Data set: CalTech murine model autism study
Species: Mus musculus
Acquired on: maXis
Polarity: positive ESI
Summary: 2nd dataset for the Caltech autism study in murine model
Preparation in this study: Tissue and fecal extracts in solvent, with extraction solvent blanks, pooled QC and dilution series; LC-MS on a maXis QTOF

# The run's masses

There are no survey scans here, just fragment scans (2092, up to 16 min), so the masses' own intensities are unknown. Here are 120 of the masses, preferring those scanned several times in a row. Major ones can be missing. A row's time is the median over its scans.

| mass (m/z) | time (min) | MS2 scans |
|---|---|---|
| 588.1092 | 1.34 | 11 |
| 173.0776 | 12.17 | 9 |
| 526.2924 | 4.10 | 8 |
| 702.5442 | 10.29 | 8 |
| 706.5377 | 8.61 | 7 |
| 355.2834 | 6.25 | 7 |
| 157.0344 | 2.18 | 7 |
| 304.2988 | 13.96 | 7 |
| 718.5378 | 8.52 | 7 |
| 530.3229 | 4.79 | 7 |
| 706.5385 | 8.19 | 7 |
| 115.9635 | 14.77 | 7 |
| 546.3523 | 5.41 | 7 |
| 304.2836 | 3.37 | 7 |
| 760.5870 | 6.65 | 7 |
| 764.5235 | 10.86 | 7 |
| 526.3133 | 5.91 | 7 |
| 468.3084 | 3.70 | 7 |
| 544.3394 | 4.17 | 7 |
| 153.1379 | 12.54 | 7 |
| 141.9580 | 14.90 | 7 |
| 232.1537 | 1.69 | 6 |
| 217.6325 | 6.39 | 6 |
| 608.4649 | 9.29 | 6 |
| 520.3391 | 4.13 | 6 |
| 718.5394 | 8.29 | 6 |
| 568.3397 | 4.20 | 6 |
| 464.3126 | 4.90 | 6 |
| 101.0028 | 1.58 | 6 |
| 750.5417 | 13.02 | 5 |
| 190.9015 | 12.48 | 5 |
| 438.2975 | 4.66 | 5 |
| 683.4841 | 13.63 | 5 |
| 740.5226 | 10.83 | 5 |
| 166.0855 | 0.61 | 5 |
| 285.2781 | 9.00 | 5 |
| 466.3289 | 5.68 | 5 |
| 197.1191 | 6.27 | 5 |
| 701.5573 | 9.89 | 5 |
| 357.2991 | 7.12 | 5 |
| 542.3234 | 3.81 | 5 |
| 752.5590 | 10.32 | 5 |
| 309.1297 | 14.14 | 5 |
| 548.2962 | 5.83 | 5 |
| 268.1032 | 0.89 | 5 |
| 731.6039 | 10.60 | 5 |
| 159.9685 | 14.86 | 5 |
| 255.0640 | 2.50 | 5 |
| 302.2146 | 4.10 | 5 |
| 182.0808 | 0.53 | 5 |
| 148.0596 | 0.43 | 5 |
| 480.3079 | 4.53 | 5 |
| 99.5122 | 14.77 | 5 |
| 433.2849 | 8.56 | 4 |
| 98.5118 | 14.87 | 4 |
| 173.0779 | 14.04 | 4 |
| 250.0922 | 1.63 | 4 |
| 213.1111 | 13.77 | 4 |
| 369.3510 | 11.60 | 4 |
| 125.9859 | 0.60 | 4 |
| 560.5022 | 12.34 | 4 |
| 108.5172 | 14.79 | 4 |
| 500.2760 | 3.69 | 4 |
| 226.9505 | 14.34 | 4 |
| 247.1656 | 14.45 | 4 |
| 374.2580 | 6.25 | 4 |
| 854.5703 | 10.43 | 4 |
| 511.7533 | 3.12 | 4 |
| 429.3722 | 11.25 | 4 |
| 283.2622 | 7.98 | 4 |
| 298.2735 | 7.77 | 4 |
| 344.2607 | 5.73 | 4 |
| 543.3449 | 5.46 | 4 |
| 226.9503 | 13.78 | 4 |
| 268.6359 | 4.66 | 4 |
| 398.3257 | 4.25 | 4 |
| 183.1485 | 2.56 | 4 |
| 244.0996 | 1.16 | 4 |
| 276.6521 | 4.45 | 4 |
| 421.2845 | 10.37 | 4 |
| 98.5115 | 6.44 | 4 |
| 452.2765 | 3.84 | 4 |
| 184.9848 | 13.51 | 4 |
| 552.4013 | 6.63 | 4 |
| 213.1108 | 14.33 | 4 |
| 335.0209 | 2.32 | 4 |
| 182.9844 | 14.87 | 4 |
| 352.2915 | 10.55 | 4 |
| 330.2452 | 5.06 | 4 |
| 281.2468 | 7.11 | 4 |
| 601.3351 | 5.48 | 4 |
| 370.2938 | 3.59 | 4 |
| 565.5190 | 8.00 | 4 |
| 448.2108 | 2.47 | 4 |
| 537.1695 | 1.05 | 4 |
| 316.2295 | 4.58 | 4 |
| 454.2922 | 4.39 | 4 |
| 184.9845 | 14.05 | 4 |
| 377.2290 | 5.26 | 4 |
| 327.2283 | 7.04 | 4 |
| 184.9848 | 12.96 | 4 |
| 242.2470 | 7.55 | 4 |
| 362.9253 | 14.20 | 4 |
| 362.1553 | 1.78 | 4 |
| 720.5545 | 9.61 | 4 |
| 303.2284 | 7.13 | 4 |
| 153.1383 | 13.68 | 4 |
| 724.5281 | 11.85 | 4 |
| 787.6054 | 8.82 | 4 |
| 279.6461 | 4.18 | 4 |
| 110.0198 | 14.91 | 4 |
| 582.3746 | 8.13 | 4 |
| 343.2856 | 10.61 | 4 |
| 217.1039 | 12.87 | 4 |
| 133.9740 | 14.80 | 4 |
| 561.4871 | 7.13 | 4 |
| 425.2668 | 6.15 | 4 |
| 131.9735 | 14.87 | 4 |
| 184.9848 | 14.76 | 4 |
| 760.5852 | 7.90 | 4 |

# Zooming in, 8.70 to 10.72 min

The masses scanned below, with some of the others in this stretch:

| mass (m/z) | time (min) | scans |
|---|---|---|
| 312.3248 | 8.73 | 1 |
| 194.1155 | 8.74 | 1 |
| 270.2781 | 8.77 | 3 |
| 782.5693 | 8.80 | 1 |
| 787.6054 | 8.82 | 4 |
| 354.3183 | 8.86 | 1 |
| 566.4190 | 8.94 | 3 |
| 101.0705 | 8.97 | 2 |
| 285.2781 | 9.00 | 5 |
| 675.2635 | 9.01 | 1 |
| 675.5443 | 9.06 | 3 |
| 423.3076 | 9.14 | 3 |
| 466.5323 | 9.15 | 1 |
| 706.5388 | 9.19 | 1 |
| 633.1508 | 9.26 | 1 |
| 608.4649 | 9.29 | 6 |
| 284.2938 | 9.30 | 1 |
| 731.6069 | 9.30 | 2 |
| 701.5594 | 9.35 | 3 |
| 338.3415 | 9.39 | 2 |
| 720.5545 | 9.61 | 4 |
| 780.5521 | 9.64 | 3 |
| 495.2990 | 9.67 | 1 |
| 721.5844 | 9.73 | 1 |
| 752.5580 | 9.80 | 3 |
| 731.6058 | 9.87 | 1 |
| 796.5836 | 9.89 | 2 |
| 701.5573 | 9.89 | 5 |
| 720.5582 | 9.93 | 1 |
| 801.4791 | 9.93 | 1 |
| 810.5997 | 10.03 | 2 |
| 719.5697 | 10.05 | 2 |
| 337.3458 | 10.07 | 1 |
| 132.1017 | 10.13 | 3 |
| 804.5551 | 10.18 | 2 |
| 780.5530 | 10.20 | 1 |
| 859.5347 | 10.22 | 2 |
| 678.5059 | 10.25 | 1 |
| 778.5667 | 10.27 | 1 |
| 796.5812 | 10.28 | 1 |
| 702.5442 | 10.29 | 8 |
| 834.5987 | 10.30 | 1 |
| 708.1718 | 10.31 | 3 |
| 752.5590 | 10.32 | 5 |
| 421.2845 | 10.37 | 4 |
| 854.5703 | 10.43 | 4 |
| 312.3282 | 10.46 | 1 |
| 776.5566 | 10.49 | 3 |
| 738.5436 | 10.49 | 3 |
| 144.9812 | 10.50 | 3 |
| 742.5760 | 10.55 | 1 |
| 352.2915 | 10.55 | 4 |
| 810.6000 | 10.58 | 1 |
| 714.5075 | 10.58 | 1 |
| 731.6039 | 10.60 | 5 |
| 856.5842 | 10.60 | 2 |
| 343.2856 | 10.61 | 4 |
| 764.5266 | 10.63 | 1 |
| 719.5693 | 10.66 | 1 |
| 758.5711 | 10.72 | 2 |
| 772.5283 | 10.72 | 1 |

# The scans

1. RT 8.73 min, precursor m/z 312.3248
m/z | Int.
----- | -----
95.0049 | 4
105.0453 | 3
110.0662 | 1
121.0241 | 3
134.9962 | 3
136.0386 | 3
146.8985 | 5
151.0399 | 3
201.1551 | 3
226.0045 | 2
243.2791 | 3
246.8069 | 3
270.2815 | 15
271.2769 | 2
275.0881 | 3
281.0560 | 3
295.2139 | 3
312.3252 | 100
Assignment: Tentative composition C20H42NO+. This scan alone may not settle the call.

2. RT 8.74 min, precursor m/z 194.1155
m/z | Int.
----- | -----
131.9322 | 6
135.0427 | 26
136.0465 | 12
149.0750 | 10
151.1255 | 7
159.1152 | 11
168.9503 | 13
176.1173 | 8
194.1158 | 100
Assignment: Tentative composition C9H17NNaO2+. This scan alone may not settle the call.

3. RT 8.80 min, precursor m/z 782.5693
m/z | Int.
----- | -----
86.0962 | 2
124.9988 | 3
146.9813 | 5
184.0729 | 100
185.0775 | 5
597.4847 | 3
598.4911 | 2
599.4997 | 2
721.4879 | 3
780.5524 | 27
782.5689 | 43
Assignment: Tentative composition C44H81NO8P+. (p = 0.70). Class: Glycerophospholipids.
Peak formulas, by exact mass:
  184.0729 C5H15NO4P+
  782.5689 C44H81NO8P+ precursor

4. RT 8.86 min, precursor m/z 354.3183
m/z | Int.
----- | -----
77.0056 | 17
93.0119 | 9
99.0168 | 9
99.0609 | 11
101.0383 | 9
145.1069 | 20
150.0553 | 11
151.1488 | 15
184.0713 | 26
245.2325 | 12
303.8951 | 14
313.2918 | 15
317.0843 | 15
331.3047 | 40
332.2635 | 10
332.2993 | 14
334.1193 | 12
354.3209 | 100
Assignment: Low-mass fragments fit 145.1069 C5H13N4O+, 101.0383 C8H5+. No confident formula. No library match.

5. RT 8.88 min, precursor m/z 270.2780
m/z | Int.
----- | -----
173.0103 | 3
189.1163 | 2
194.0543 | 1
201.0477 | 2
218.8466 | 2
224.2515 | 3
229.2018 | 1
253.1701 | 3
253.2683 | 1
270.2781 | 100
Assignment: Tentative composition C17H36NO+. This scan alone may not settle the call.

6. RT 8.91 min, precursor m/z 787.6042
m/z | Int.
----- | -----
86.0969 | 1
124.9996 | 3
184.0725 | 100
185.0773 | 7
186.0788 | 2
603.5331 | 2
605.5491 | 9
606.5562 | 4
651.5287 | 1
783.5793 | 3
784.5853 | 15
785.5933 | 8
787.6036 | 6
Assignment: Composition C44H85NO8P+; not identified further. (p = 0.95) Class: Glycerophospholipids. What was isolated is the M+1 isotope of that ion.

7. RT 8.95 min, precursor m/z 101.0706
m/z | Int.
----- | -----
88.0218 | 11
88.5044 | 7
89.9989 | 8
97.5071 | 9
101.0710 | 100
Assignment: Tentative composition C4H9N2O+.

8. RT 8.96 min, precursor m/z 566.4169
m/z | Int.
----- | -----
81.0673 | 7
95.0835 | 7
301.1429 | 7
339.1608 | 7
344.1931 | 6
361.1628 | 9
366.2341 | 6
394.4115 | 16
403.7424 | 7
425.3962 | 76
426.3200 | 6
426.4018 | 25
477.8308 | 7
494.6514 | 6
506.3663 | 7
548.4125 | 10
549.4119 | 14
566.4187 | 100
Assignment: [M+H]+ of LPE 24:0, C29H60NO7P (rule-based lipid annotation).
Peak formulas, by exact mass:
  425.3962 C27H53O3+ loss of C2H8NO4P
  566.4187 C29H61NO7P+ precursor

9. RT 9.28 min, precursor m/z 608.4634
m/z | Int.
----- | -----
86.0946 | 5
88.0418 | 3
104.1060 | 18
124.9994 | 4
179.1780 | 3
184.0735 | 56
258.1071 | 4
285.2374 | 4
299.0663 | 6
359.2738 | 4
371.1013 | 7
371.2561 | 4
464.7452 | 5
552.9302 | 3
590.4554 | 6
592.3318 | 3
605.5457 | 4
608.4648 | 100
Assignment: Lipid: LPC 24:0 (C32H66NO7P, [M+H]+).
Peak formulas, by exact mass:
  104.1060 C5H14NO+
  124.9994 C2H6O4P+
  179.1780 C13H23+
  184.0735 C5H15NO4P+
  371.2561 C17H40O6P+
  608.4648 C32H67NO7P+ precursor

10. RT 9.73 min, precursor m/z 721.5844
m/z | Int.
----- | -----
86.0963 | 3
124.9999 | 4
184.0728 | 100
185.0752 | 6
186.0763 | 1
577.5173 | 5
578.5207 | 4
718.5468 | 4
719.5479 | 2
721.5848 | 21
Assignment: Ion C39H82N2O7P+, likely [M+H]+ of C39H81N2O7P; structure open. (p = 0.73).
Peak formulas, by exact mass:
  124.9999 C2H6O4P+
  184.0728 C5H15NO4P+
  721.5848 C39H82N2O7P+ precursor

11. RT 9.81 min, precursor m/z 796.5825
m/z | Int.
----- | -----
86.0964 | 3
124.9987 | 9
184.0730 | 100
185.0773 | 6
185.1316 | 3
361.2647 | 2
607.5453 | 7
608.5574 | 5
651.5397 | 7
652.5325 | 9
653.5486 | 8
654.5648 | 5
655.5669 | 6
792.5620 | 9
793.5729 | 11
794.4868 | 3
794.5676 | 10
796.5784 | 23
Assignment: Composition C45H83NO8P+; not identified further. (p = 0.98). Class: Glycerophospholipids.
Peak formulas, by exact mass:
  124.9987 C2H6O4P+
  184.0730 C5H15NO4P+
  607.5453 C42H71O2+
  608.5574 C38H74NO4+ loss of C7H9O4P
  796.5784 C45H83NO8P+ precursor

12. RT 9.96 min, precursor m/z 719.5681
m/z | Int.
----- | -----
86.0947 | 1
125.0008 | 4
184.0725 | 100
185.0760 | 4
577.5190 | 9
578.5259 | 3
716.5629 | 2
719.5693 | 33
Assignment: Ion C39H80N2O7P+, likely [M+H]+ of C39H79N2O7P; structure open. (p = 0.91).
Peak formulas, by exact mass:
  184.0725 C5H15NO4P+
  719.5693 C39H80N2O7P+ precursor

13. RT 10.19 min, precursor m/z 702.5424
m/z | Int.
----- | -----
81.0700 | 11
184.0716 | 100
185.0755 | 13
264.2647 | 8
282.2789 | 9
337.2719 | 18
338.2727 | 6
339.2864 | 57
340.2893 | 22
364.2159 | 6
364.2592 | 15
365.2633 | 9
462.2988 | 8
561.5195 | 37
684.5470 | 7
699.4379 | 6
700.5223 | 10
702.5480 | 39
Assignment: Composition C39H77NO7P+; not identified further. (p = 0.96). Class: Glycerophospholipids.
Peak formulas, by exact mass:
  81.0700 C6H9+
  184.0716 C5H15NO4P+
  282.2789 C18H36NO+
  337.2719 C21H37O3+
  339.2864 C21H39O3+
  364.2592 C18H39NO4P+
  561.5195 C37H69O3+ loss of C2H8NO4P
  702.5480 C39H77NO7P+ precursor

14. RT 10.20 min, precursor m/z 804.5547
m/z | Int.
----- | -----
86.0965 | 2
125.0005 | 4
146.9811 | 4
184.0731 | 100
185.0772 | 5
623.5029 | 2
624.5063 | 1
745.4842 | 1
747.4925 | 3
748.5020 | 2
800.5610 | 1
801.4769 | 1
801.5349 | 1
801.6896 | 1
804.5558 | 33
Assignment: [M+H]+ of PC 38:7, C46H78NO8P. (p = 0.99).
Peak formulas, by exact mass:
  184.0731 C5H15NO4P+
  804.5558 C46H79NO8P+ precursor

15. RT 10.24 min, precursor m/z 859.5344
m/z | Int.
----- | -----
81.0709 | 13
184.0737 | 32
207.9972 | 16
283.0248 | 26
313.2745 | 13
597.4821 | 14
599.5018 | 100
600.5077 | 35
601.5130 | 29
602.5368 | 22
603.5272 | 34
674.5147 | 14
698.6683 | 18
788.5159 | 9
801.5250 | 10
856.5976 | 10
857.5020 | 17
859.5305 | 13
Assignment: No confident formula. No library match.

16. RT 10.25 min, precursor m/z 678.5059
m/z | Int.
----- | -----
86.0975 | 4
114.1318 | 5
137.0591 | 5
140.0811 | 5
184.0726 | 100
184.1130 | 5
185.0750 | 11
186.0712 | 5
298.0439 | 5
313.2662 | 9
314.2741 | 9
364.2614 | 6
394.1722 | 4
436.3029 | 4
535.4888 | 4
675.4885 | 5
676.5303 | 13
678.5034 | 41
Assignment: phosphatidylcholine; PC 28:0; C36H72NO8P; [M+H]+.
Peak formulas, by exact mass:
  137.0591 C8H9O2+
  184.0726 C5H15NO4P+
  678.5034 C36H73NO8P+ precursor

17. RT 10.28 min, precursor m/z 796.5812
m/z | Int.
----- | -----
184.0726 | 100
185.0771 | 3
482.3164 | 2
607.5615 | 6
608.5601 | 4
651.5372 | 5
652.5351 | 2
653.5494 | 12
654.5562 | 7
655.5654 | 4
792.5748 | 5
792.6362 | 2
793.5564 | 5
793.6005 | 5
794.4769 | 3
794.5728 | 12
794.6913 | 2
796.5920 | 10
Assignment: Tentative composition C45H83NO8P+. (p = 0.80). Class: Glycerophospholipids.
Peak formulas, by exact mass:
  184.0726 C5H15NO4P+
  607.5615 C39H75O4+ loss of C6H8NO4P
  653.5494 C43H73O4+
  654.5562 C39H77NO4P+ loss of C6H6O4

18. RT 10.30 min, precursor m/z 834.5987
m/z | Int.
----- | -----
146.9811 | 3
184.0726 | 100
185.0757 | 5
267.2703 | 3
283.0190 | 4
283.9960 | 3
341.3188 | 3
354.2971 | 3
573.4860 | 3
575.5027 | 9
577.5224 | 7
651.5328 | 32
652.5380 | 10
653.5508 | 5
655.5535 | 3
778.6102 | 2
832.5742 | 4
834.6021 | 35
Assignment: [M+H]+ of PC 40:6, C48H84NO8P. (p = 0.91).
Peak formulas, by exact mass:
  184.0726 C5H15NO4P+
  575.5027 C37H67O4+
  834.6021 C48H85NO8P+ precursor

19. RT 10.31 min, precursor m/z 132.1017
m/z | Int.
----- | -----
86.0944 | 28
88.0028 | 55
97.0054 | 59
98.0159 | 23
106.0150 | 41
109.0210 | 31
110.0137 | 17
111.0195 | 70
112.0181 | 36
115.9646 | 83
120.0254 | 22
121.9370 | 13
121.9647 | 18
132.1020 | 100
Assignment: Composition C6H14NO2+; not identified further. Much of the strong signal is not assigned to this ion.

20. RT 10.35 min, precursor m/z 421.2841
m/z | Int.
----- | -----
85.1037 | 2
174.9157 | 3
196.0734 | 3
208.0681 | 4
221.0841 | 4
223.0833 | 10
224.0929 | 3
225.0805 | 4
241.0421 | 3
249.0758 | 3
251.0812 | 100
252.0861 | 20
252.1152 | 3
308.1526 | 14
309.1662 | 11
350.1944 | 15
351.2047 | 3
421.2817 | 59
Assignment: Tentative composition C27H37N2O2+. This scan alone may not settle the call. (p = 0.73).
Ranked candidates for C27H36N2O2 [M+H]+:
  1-(2-ethylhexylamino)-4-(pentylamino)anthracene-9,10-dione, CCCCCNc1ccc(NCC(CC)CCCC)c2c1C(=O)c1ccccc1C2=O: 0.09
  CCCCC(CC)CNc1ccc(NCCC(C)C)c2c1C(=O)c1ccccc1C2=O: 0.05
  not listed: 0.86
Peak formulas, by exact mass:
  251.0812 C15H11N2O2+ loss of C12H26
  421.2817 C27H37N2O2+ precursor

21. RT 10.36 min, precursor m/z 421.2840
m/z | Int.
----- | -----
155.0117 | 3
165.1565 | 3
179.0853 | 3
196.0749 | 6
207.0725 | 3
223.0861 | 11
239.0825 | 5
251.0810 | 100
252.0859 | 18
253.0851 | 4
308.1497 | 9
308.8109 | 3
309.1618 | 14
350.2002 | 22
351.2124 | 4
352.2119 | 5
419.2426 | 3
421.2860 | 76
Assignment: Candidate ion formulas, none certain: C27H37N2O2+ 0.86. If right, neutral C27H36N2O2, [M+H]+. Under C27H37N2O2+: assigned product ions: 251.0810 C15H11N2O2+, 223.0861 C14H11N2O+, 196.0749 C13H10NO+. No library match.

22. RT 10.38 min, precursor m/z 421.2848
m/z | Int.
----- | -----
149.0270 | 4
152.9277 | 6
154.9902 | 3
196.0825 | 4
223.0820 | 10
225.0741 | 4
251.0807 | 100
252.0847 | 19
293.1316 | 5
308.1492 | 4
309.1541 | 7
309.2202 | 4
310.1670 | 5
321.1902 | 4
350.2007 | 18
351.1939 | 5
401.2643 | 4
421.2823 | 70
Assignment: Ion C27H37N2O2+, likely [M+H]+ of C27H36N2O2; structure open. (p = 0.83). Class: Anthracenes.
Ranked candidates for C27H36N2O2 [M+H]+:
  1-(2-ethylhexylamino)-4-(pentylamino)anthracene-9,10-dione, CCCCCNc1ccc(NCC(CC)CCCC)c2c1C(=O)c1ccccc1C2=O: 0.38
  CCCCC(CC)CNc1ccc(NCCC(C)C)c2c1C(=O)c1ccccc1C2=O: 0.14
  not listed: 0.48
Peak formulas, by exact mass:
  251.0807 C15H11N2O2+ loss of C12H26
  421.2823 C27H37N2O2+ precursor

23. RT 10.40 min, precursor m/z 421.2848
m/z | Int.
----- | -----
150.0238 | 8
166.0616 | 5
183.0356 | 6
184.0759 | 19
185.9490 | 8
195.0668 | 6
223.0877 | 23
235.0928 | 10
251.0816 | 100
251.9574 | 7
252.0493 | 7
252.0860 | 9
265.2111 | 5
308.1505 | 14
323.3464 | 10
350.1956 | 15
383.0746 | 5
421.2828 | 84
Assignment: Ion C27H37N2O2+, likely [M+H]+ of C27H36N2O2; structure open. (p = 0.75).
Ranked candidates for C27H36N2O2 [M+H]+:
  1-(2-ethylhexylamino)-4-(pentylamino)anthracene-9,10-dione, CCCCCNc1ccc(NCC(CC)CCCC)c2c1C(=O)c1ccccc1C2=O: 0.14
  CCCCC(CC)CNc1ccc(NCCC(C)C)c2c1C(=O)c1ccccc1C2=O: 0.08
  not listed: 0.78
Peak formulas, by exact mass:
  184.0759 C12H10NO+
  251.0816 C15H11N2O2+ loss of C12H26
  308.1505 C19H20N2O2+•
  350.1956 C22H26N2O2+•
  421.2828 C27H37N2O2+ precursor

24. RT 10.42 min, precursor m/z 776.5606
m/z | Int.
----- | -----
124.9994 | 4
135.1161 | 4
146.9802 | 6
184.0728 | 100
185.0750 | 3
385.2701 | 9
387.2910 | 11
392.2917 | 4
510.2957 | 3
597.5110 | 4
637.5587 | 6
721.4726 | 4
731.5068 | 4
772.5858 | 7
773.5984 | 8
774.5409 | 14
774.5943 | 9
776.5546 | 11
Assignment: Ion C45H79NO7P+, likely [M+H]+ of C45H78NO7P; structure open. (p = 0.89).
Peak formulas, by exact mass:
  124.9994 C2H6O4P+
  184.0728 C5H15NO4P+
  387.2910 C28H37N+•
  776.5546 C45H79NO7P+ precursor

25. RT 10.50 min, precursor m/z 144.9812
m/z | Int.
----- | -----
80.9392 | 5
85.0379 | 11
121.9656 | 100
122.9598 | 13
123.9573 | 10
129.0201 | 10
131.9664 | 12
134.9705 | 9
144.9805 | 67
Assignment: Likely inorganic or metal-containing ion. This scan alone may not settle the call. (p = 0.67)

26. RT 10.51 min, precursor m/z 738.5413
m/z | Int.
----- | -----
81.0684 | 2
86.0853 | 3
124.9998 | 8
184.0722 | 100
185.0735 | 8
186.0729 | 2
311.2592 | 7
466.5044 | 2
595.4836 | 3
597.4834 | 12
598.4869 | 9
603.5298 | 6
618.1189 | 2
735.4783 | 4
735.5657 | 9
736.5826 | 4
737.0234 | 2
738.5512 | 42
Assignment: Level 3: PC O-34:5 | C42H76NO7P | [M+H]+.
Peak formulas, by exact mass:
  124.9998 C2H6O4P+
  184.0722 C5H15NO4P+
  603.5298 C39H71O4+ loss of C3H6NO3P

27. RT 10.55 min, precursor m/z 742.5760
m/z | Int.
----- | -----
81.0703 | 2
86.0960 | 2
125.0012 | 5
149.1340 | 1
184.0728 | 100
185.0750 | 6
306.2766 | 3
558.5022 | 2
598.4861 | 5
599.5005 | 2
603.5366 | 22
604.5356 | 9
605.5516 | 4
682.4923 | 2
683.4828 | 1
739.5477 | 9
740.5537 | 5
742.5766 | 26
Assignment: [M+H]+ of PC O-34:3, C42H80NO7P (rule-based lipid annotation). Only the total of carbons and double bonds is known.
Peak formulas, by exact mass:
  184.0728 C5H15NO4P+
  742.5766 C42H81NO7P+ precursor

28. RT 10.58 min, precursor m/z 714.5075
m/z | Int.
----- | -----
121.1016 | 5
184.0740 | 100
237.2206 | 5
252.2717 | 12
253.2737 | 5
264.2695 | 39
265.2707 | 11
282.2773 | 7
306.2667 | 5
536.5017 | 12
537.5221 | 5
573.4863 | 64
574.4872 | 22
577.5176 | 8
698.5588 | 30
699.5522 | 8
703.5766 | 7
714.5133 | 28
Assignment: Tentative composition C39H73NO8P+. (p = 0.88). Class: Glycerophospholipids.
Peak formulas, by exact mass:
  121.1016 C9H13+
  237.2206 C16H29O+
  282.2773 C18H36NO+
  536.5017 C34H66NO3+ loss of C5H7O5P
  537.5221 C35H69O3+ loss of C4H4NO5P
  573.4863 C37H65O4+ loss of C2H8NO4P
  577.5176 C37H69O4+ loss of C2H4NO4P

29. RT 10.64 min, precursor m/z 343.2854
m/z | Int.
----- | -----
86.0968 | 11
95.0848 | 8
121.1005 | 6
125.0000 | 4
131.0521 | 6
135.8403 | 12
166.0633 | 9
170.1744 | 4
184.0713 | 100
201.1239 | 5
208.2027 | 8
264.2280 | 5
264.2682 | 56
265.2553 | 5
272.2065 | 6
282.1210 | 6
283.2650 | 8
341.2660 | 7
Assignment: Low-mass fragments fit 121.1005 C9H13+, 95.0848 C7H11+, 86.0968 C5H12N+. No confident formula. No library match.

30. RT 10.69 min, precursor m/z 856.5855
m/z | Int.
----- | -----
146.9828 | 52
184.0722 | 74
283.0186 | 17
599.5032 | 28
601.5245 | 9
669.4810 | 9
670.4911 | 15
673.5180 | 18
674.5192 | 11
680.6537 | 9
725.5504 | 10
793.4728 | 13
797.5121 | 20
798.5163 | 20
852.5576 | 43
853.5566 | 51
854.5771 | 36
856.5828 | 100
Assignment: Tentatively the lipid PC 42:9 (C50H82NO8P, [M+H]+). (p = 0.65).
Peak formulas, by exact mass:
  146.9828 C4H4O4P+
  184.0722 C5H15NO4P+
  669.4810 C38H70O7P+ loss of C12H13NO
  670.4911 C41H69NO4P+ loss of C9H14O4
  673.5180 C45H69O4+ loss of C5H14NO4P
  725.5504 C49H73O4+
  797.5121 C47H74O8P+ loss of C3H9N
  798.5163 C47H75O8P+•
  856.5828 C50H83NO8P+ precursor

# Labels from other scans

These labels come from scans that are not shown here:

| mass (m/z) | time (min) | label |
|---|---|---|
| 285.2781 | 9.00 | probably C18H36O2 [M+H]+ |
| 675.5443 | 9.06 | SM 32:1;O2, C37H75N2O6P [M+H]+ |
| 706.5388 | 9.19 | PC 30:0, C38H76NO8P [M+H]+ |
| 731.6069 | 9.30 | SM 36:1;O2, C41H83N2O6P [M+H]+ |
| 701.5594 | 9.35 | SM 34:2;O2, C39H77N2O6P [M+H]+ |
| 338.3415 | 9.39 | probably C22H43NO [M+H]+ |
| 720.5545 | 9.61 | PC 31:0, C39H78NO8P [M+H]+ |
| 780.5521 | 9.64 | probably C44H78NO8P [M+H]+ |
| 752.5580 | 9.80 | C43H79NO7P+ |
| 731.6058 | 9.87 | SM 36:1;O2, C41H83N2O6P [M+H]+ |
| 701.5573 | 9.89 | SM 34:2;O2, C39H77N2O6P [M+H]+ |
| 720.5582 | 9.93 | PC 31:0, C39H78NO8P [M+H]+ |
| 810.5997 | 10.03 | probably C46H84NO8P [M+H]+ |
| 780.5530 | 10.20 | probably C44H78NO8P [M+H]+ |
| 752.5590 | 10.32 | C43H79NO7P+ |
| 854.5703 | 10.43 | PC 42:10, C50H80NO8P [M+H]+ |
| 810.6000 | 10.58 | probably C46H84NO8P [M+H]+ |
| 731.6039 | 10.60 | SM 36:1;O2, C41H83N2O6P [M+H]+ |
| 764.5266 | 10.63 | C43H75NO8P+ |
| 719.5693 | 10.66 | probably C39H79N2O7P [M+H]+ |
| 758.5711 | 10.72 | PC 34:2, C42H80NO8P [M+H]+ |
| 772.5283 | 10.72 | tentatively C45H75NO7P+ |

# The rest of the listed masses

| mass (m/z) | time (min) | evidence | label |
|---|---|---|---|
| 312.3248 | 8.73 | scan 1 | tentatively C20H42NO+ |
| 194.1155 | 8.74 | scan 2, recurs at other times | tentatively C9H17NNaO2+ (perhaps background, or a peak's tail) |
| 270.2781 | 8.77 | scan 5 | tentatively C17H36NO+ |
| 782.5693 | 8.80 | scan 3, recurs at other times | tentatively C44H81NO8P+ (perhaps background, or a peak's tail) |
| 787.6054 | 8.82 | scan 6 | perhaps an isotope peak of C44H85NO8P+ |
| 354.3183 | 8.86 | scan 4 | unknown |
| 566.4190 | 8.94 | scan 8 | LPE 24:0, C29H60NO7P [M+H]+ |
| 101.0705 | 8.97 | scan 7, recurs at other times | tentatively C4H9N2O+ (perhaps background, or a peak's tail) |
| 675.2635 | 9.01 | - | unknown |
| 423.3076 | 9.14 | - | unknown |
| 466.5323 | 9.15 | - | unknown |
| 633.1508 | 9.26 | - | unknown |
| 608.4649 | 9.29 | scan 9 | LPC 24:0, C32H66NO7P [M+H]+ |
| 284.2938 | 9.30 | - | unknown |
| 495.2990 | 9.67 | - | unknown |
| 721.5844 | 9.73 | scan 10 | probably C39H81N2O7P [M+H]+ |
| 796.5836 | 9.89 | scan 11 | C45H83NO8P+ |
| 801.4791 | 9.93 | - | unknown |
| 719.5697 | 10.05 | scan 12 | probably C39H79N2O7P [M+H]+ |
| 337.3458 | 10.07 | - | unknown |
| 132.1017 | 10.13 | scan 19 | probably C6H14NO2+ (the spectrum may be mixed) |
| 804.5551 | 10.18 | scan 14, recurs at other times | PC 38:7, C46H78NO8P [M+H]+ (perhaps background, or a peak's tail) |
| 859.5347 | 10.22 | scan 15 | unknown |
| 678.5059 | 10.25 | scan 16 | PC 28:0, C36H72NO8P [M+H]+ |
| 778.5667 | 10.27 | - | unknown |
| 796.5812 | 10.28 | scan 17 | tentatively C45H83NO8P+ |
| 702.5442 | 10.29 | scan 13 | C39H77NO7P+ |
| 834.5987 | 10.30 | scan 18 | PC 40:6, C48H84NO8P [M+H]+ |
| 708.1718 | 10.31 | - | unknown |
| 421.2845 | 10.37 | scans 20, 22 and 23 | probably C27H36N2O2 [M+H]+ |
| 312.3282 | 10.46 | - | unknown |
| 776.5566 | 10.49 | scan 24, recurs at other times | probably C45H78NO7P [M+H]+ (perhaps background, or a peak's tail) |
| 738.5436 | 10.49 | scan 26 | PC O-34:5, C42H76NO7P [M+H]+ |
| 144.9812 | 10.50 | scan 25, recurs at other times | probably an inorganic or metal-containing ion (perhaps background, or a peak's tail) |
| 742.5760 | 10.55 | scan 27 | PC O-34:3, C42H80NO7P [M+H]+ |
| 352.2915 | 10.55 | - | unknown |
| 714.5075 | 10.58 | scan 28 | tentatively C39H73NO8P+ |
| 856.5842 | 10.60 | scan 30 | tentatively PC 42:9, C50H82NO8P [M+H]+ |
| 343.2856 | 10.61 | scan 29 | unknown |